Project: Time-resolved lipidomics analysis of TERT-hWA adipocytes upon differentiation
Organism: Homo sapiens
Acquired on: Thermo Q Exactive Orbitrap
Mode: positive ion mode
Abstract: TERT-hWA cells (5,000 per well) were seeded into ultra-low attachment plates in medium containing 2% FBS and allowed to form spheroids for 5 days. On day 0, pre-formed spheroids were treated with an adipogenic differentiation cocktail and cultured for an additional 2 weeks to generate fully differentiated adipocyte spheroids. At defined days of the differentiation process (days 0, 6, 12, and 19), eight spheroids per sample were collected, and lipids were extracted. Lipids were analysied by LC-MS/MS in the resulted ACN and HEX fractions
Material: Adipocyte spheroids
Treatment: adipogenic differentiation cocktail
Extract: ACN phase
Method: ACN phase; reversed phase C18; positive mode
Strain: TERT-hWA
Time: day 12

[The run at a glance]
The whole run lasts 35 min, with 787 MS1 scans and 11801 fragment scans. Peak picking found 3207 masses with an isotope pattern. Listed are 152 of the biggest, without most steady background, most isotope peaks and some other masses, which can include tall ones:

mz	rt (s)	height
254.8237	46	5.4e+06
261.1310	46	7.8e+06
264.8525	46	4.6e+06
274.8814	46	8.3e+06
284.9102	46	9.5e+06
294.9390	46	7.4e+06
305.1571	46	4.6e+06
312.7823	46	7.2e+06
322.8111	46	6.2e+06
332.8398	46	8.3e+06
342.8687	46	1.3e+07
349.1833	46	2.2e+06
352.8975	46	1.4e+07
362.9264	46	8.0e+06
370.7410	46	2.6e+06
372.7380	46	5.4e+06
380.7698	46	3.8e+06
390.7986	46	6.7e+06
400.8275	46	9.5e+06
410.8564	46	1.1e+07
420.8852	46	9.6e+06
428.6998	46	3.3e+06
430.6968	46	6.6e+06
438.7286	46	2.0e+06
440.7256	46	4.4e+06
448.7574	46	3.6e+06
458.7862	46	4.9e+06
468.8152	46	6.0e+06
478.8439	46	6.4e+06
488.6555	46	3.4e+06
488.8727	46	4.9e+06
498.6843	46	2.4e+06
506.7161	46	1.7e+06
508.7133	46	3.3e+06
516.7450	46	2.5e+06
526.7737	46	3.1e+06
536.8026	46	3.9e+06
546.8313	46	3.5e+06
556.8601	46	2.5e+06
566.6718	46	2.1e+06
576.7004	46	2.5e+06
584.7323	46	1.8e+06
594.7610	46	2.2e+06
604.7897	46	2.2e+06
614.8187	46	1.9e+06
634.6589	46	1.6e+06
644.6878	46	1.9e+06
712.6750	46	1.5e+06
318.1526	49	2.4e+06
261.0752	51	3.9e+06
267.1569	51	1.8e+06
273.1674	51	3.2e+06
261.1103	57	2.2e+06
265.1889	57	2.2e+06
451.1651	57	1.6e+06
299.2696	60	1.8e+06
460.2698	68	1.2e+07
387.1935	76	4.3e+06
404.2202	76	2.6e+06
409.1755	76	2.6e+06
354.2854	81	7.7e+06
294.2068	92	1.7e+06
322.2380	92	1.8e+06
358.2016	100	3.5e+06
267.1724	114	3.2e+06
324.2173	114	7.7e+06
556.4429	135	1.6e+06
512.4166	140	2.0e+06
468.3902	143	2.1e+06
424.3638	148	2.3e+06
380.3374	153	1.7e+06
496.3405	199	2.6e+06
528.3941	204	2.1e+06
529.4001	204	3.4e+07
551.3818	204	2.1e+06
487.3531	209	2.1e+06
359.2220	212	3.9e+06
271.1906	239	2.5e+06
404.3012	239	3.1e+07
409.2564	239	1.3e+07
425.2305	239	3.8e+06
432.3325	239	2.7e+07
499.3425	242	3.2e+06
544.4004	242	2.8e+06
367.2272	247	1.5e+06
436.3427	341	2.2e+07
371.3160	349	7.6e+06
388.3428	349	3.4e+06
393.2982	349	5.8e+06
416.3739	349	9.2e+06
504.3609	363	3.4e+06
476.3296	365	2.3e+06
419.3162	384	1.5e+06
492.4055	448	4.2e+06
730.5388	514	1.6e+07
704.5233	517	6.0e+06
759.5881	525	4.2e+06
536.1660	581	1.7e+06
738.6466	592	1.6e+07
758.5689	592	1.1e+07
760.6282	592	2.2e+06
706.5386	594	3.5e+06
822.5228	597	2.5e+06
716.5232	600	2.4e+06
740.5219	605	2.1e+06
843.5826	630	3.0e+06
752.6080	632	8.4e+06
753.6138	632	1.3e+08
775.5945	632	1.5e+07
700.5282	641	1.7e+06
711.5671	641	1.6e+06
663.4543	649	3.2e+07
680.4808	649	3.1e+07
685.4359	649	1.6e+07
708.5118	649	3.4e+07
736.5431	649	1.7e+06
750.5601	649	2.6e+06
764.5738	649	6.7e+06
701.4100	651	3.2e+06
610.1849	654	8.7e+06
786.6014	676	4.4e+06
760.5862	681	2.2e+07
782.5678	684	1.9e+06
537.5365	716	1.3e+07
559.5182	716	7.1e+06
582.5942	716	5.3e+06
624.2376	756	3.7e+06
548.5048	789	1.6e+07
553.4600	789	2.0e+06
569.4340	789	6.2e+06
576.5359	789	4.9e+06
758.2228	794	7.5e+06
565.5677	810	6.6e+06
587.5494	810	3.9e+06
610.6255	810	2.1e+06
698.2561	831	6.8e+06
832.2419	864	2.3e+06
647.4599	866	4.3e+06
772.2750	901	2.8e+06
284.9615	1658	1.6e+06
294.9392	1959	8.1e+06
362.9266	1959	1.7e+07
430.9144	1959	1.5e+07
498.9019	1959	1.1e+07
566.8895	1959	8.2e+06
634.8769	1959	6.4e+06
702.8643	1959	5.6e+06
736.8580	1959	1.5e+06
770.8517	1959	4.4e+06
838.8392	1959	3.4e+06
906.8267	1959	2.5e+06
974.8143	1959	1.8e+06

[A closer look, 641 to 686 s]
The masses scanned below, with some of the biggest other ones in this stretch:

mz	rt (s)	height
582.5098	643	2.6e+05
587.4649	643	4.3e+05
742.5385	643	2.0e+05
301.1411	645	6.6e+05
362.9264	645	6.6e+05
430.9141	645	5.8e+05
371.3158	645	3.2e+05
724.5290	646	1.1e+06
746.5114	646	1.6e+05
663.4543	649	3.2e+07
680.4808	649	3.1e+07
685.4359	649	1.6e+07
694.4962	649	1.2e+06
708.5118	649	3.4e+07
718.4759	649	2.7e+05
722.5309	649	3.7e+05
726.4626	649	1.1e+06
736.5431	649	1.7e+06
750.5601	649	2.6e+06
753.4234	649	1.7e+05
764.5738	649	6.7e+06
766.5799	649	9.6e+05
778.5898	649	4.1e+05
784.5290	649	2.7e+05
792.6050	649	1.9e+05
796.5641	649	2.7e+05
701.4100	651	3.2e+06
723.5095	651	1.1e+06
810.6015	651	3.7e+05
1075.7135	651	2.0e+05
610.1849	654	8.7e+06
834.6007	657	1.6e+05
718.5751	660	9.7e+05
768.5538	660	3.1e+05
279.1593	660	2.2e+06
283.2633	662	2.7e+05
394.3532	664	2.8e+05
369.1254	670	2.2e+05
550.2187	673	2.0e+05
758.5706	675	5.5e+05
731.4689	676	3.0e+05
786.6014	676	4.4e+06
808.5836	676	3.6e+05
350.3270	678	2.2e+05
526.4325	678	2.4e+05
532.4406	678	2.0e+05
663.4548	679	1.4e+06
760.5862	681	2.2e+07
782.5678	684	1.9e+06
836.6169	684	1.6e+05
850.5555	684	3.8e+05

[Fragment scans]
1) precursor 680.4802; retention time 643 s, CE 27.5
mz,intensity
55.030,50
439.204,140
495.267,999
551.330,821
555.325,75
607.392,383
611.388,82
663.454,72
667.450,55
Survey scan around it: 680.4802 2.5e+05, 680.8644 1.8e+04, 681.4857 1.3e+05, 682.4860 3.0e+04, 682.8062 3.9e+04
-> Tentatively Tris(2,4-di-tert-butylphenyl)phosphate, CC(C)(C)c1ccc(OP(=O)(Oc2ccc(C(C)(C)C)cc2C(C)(C)C)Oc2ccc(C(C)(C)C)cc2C(C)(C)C)c(C(C)(C)C)c1 (C42H63O4P, [M+NH4]+). Likely class: Organic phosphoric acids and derivatives.
Peak assignments: 663.454 C42H64O4P+; 607.392 C38H56O4P+; 551.330 C34H48O4P+; 495.267 C30H40O4P+; 439.204 C26H32O4P+
Structure candidates for C42H63O4P [M+NH4]+, most likely first: Tris(2,4-di-tert-butylphenyl)phosphate, CC(C)(C)c1ccc(OP(=O)(Oc2ccc(C(C)(C)C)cc2C(C)(C)C)Oc2ccc(C(C)(C)C)cc2C(C)(C)C)c(C(C)(C)C)c1: 0.64; not listed: 0.36

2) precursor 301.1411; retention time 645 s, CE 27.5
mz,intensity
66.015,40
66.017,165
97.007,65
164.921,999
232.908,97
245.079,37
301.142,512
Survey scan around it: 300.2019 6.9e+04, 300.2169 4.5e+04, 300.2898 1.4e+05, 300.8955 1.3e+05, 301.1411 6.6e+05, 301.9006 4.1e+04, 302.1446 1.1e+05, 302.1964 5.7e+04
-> Ion formula C16H22NaO4+; adduct and structure open. Another ion of the same compound would help confirm this. Some main peaks are unassigned, so the spectrum may be mixed.

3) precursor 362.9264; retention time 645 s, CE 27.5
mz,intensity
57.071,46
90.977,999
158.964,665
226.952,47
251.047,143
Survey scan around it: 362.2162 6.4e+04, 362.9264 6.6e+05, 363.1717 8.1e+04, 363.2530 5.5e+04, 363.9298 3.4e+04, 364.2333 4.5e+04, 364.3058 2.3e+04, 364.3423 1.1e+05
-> Reads as salt cluster ion.

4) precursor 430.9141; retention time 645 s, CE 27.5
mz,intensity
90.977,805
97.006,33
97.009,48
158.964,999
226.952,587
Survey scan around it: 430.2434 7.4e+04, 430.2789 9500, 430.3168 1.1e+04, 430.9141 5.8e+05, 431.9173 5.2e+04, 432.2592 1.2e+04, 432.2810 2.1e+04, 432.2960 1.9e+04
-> Reads as salt cluster ion.

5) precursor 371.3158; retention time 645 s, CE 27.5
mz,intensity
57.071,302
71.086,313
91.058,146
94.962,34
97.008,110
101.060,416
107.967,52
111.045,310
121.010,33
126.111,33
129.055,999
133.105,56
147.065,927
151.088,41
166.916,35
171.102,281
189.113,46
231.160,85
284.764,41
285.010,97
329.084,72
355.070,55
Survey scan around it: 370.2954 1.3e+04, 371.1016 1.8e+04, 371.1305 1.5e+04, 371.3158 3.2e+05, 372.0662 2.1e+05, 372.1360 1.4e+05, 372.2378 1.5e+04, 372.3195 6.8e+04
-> Tentatively Di(2-ethylhexyl) adipate, CCCCC(CC)COC(=O)CCCCC(=O)OCC(CC)CCCC (C22H42O4, [M+H]+).
Peak assignments: 231.160 C12H23O4+; 189.113 C9H17O4+; 171.102 C9H15O3+; 147.065 C6H11O4+; 129.055 C6H9O3+; 111.045 C6H7O2+; 101.060 C5H9O2+; 71.086 C5H11+; 57.071 C4H9+
Structure candidates for C22H42O4 [M+H]+, most likely first: Di(2-ethylhexyl) adipate, CCCCC(CC)COC(=O)CCCCC(=O)OCC(CC)CCCC: 0.66; Dioctyl adipate, CCCCCCCCOC(=O)CCCCC(=O)OCCCCCCCC: 0.08; not listed: 0.26

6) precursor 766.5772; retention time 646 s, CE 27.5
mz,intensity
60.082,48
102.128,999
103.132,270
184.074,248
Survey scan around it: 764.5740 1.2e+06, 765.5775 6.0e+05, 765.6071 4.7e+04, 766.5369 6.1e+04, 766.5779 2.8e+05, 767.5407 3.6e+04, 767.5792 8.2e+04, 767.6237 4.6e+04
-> Ion formula C44H81NO7P+; adduct and structure open. A better scan would help confirm this.
Peak assignments: 184.074 C5H15NO4P+; 102.128 C6H16N+; 60.082 C3H10N+

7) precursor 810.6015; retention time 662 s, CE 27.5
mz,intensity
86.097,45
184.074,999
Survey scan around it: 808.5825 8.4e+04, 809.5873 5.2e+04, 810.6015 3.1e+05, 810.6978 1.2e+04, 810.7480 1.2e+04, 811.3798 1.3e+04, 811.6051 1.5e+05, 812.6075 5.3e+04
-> Ion C46H85NO8P+, likely [M+H]+ of C46H84NO8P; structure open. Likely class: Glycerophospholipids.
Peak assignments: 184.074 C5H15NO4P+; 86.097 C5H12N+

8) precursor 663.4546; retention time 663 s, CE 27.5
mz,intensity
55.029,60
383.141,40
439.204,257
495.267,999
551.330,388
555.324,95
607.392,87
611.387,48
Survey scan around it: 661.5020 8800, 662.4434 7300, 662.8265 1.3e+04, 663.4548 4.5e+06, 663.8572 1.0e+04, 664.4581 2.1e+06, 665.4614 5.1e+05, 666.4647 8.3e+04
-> This mass peaks at the same time as that of scan 1, and together they fit one molecule, C42H63O4P, as [M+NH4]+ there and [M+H]+ here. [M+H]+ of Tris(2,4-di-tert-butylphenyl)phosphate (C42H63O4P); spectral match. CC(C)(C)c1ccc(OP(=O)(Oc2ccc(C(C)(C)C)cc2C(C)(C)C)Oc2ccc(C(C)(C)C)cc2C(C)(C)C)c(C(C)(C)C)c1.
Peak assignments: 607.392 C38H56O4P+; 551.330 C34H48O4P+; 495.267 C30H40O4P+; 439.204 C26H32O4P+; 383.141 C22H24O4P+

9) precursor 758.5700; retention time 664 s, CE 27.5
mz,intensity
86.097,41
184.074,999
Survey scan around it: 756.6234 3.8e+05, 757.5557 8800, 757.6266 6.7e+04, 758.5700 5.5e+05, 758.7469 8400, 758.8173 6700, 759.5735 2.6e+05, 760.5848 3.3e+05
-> Lipid PC 34:2 (C42H80NO8P, [M+H]+); chains and positions are not fixed.
Peak assignments: 184.074 C5H15NO4P+; 86.097 C5H12N+

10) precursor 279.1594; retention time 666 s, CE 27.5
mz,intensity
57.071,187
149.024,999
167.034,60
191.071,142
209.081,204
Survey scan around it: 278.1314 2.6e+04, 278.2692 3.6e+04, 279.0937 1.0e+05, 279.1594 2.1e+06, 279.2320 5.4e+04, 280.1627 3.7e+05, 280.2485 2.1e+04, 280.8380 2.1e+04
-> Ion C16H23O4+, likely [M+H]+ of C16H22O4; structure open.
Peak assignments: 209.081 C11H13O4+; 191.071 C11H11O3+; 167.034 C8H7O4+; 149.024 C8H5O3+; 57.071 C4H9+
Structure candidates for C16H22O4 [M+H]+, most likely first: 2-O-pentan-2-yl 1-O-propyl benzene-1,2-dicarboxylate, CCCOC(=O)c1ccccc1C(=O)OC(C)CCC: 0.06; Dibutyl phthalate, CCCCOC(=O)c1ccccc1C(=O)OCCCC: 0.04; Diisobutyl phthalate, CC(C)COC(=O)c1ccccc1C(=O)OCC(C)C: 0.03; not listed: 0.87

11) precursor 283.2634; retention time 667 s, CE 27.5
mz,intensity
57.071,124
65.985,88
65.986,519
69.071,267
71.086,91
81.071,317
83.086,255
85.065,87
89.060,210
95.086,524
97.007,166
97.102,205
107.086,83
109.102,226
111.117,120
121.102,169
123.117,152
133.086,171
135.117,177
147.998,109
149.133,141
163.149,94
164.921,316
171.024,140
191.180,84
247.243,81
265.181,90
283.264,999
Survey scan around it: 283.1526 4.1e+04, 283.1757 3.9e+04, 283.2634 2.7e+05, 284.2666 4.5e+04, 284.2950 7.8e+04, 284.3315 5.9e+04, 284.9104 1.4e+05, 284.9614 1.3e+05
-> Ion C18H35O2+, likely [M+H]+ of C18H34O2; structure open.
Peak assignments: 283.264 C18H35O2+ precursor; 247.243 C18H31+; 149.133 C11H17+; 135.117 C10H15+; 123.117 C9H15+; 121.102 C9H13+; 111.117 C8H15+; 109.102 C8H13+; 107.086 C8H11+; 97.102 C7H13+; 95.086 C7H11+; 85.065 C5H9O+; 83.086 C6H11+; 81.071 C6H9+; 71.086 C5H11+; 69.071 C5H9+; 57.071 C4H9+

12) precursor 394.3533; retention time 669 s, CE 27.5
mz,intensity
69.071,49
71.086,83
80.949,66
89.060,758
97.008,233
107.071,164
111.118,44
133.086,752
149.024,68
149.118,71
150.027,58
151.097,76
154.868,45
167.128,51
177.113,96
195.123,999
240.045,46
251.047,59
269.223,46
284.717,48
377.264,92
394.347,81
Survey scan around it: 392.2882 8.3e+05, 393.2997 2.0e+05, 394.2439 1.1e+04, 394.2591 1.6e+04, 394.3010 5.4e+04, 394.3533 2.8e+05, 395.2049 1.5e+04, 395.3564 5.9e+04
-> Ion C21H48NO5+, likely [M+NH4]+ of C21H44O5; structure open.
Peak assignments: 195.123 C8H19O5+; 151.097 C6H15O4+; 149.118 C7H17O3+; 111.118 C8H15+; 107.071 C4H11O3+; 71.086 C5H11+; 69.071 C5H9+
Structure candidates for C21H44O5 [M+NH4]+, most likely first: 2-[2-[2-(2-tridecoxyethoxy)ethoxy]ethoxy]ethanol, CCCCCCCCCCCCCOCCOCCOCCOCCO: 0.13; 2-[2-[2-(2-tridecan-7-yloxyethoxy)ethoxy]ethoxy]ethanol, CCCCCCC(CCCCCC)OCCOCCOCCOCCO: 0.06; CCCCCCCCCCCC(C)OCCOCCOCCOCCO (in silico): 0.04; not listed: 0.77

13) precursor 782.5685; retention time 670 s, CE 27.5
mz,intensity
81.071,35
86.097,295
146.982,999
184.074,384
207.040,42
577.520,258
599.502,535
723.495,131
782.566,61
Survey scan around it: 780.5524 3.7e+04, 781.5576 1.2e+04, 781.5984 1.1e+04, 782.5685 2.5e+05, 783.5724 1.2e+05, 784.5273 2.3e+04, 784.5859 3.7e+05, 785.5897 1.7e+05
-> Lipid PC 34:1 (C42H82NO8P, [M+Na]+); chains and positions are not fixed.
Peak assignments: 782.566 C42H82NNaO8P+ precursor; 723.495 C39H73NaO8P+; 599.502 C37H68NaO4+; 577.520 C37H69O4+; 207.040 C5H13NaO5P+; 146.982 C2H5NaO4P+; 86.097 C5H12N+

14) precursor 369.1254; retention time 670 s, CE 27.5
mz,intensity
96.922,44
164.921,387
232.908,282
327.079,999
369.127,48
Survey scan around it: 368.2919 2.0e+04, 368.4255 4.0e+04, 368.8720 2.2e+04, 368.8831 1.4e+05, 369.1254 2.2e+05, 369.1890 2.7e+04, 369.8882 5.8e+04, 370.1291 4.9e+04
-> Ion C21H22O4P+, likely [M+H]+ of C21H21O4P; structure open.
Peak assignments: 369.127 C21H22O4P+ precursor; 327.079 C18H16O4P+
Structure candidates for C21H21O4P [M+H]+, most likely first: 2-Isopropylphenyl diphenyl phosphate, CC(C)c1ccccc1OP(=O)(Oc1ccccc1)Oc1ccccc1: 0.24; diphenyl (4-propan-2-ylphenyl) phosphate, CC(C)c1ccc(OP(=O)(Oc2ccccc2)Oc2ccccc2)cc1: 0.07; not listed: 0.69

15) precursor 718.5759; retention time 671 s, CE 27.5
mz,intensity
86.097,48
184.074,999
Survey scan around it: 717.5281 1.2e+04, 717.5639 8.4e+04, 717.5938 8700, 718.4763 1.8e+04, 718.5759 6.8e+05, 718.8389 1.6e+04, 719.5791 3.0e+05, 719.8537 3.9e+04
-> Lipid: PC O-32:1 (C40H80NO7P, [M+H]+).
Peak assignments: 184.074 C5H15NO4P+; 86.097 C5H12N+

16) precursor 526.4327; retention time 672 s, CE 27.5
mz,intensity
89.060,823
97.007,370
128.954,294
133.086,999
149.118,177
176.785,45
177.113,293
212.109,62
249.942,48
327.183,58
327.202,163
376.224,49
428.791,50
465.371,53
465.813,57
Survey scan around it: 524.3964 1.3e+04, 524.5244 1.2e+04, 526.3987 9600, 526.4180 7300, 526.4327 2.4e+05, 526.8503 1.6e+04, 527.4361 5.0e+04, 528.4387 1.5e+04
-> Ion C27H60NO8+, likely [M+NH4]+ of C27H56O8; structure open.
Peak assignments: 327.202 C14H31O8+; 149.118 C7H17O3+
Structure candidates for C27H56O8 [M+NH4]+, most likely first: CCCCCCCCCCCCCOCCOCCOCCOCCOCCOCCOCCO: 0.27; CC(C)CCCCCCCCCCOCCOCCOCCOCCOCCOCCOCCO: 0.07; CCCCCCCCCCCC(C)OCCOCCOCCOCCOCCOCCOCCO (in silico): 0.04; not listed: 0.62

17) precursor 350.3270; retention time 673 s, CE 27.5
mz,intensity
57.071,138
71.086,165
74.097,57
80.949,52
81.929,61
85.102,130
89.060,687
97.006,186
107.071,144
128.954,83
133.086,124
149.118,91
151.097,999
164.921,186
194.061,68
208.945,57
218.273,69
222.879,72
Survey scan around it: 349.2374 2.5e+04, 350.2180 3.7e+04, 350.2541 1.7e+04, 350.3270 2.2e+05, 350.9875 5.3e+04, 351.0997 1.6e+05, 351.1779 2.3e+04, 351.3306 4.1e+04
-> Ion C19H44NO4+, likely [M+NH4]+ of C19H40O4; structure open.
Peak assignments: 151.097 C6H15O4+; 149.118 C7H17O3+; 107.071 C4H11O3+; 85.102 C6H13+; 71.086 C5H11+; 57.071 C4H9+
Structure candidates for C19H40O4 [M+NH4]+, most likely first: 2-[2-(2-tridecoxyethoxy)ethoxy]ethanol, CCCCCCCCCCCCCOCCOCCOCCO: 0.49; 2-[2-(2-tridecan-2-yloxyethoxy)ethoxy]ethanol, CCCCCCCCCCCC(C)OCCOCCOCCO: 0.05; not listed: 0.46

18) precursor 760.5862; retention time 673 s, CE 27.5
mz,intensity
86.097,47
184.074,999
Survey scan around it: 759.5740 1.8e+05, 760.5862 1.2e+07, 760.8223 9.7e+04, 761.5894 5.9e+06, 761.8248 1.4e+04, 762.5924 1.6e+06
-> Appears at about the same time as scan 13, and together they fit one molecule, C42H82NO8P, as [M+Na]+ there and [M+H]+ here. So this ion is probably C42H83NO8P+.
Peak assignments: 184.074 C5H15NO4P+; 86.097 C5H12N+

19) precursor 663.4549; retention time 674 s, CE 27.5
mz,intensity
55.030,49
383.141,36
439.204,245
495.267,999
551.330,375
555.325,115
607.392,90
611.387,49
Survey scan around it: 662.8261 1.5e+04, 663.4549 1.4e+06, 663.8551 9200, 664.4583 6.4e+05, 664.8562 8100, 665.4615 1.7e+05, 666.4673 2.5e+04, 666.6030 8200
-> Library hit: Tris(2,4-di-tert-butylphenyl)phosphate; C42H63O4P; [M+H]+; CC(C)(C)c1ccc(OP(=O)(Oc2ccc(C(C)(C)C)cc2C(C)(C)C)Oc2ccc(C(C)(C)C)cc2C(C)(C)C)c(C(C)(C)C)c1.
Peak assignments: 607.392 C38H56O4P+; 551.330 C34H48O4P+; 495.267 C30H40O4P+; 439.204 C26H32O4P+; 383.141 C22H24O4P+

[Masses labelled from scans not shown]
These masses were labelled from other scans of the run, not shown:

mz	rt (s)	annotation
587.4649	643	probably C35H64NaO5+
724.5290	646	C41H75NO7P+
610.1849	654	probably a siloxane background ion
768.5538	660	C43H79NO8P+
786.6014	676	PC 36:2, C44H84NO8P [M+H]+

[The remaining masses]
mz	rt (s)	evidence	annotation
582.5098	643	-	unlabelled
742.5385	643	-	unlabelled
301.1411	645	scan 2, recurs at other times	probably C16H22NaO4+ (the spectrum may be mixed) (perhaps background, or a peak's tail)
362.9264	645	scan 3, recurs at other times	probably a salt cluster ion (perhaps background, or a peak's tail)
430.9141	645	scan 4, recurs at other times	probably a salt cluster ion (perhaps background, or a peak's tail)
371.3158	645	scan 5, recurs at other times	tentatively Di(2-ethylhexyl) adipate, C22H42O4 [M+H]+, usually a lab contaminant (perhaps background, or a peak's tail)
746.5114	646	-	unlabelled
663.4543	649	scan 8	putatively Tris(2,4-di-tert-butylphenyl)phosphate, C42H63O4P [M+H]+, usually a lab contaminant
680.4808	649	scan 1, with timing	probably [M+NH4]+ of the molecule that gives 663.4543 (putatively Tris(2,4-di-tert-butylphenyl)phosphate), usually a lab contaminant
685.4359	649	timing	probably [M+Na]+ of the molecule that gives 663.4543 (putatively Tris(2,4-di-tert-butylphenyl)phosphate), usually a lab contaminant
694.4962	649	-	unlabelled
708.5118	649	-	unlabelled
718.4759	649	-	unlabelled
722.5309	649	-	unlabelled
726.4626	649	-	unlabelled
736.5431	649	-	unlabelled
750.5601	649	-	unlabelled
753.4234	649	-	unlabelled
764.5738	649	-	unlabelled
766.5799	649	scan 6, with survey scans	probably an isotope peak of 764.5738, and not the ion that its scan alone suggests
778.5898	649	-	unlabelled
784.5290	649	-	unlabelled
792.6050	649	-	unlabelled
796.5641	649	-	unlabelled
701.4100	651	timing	probably [M+K]+ of the molecule that gives 663.4543 (putatively Tris(2,4-di-tert-butylphenyl)phosphate), usually a lab contaminant
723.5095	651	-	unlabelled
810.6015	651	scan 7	probably C46H84NO8P [M+H]+
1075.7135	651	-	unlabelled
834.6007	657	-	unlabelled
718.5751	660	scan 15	PC O-32:1, C40H80NO7P [M+H]+
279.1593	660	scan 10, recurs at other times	probably C16H22O4 [M+H]+ (perhaps background, or a peak's tail)
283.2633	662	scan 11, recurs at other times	probably C18H34O2 [M+H]+ (perhaps background, or a peak's tail)
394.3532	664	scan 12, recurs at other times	probably C21H44O5 [M+NH4]+ (perhaps background, or a peak's tail)
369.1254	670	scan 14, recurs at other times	probably C21H21O4P [M+H]+ (perhaps background, or a peak's tail)
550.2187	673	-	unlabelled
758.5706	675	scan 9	PC 34:2, C42H80NO8P [M+H]+
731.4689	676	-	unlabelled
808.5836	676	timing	probably [M+Na]+ of the molecule that gives 786.6014 (PC 36:2)
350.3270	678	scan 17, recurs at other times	probably C19H40O4 [M+NH4]+ (perhaps background, or a peak's tail)
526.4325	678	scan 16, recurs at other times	probably C27H56O8 [M+NH4]+ (perhaps background, or a peak's tail)
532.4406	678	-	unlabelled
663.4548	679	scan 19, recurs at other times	putatively Tris(2,4-di-tert-butylphenyl)phosphate, C42H63O4P [M+H]+, usually a lab contaminant (perhaps background, or a peak's tail)
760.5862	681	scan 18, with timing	probably [M+H]+ of the molecule that gives 782.5678 (PC 34:1)
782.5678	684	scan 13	PC 34:1, C42H82NO8P [M+Na]+
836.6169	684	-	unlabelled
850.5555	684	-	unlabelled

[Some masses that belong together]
- At 649 s, 4 masses probably come from one molecule, putatively Tris(2,4-di-tert-butylphenyl)phosphate (C42H63O4P), usually a lab contaminant: 663.4543 [M+H]+, 685.4359 [M+Na]+, 680.4808 [M+NH4]+ and 701.4100 [M+K]+.
- At 676 s, 2 masses probably come from one molecule, PC 36:2 (C44H84NO8P): 786.6014 [M+H]+ and 808.5836 [M+Na]+.
- At 684 s, 2 masses probably come from one molecule, PC 34:1 (C42H82NO8P): 782.5678 [M+Na]+ and 760.5862 [M+H]+.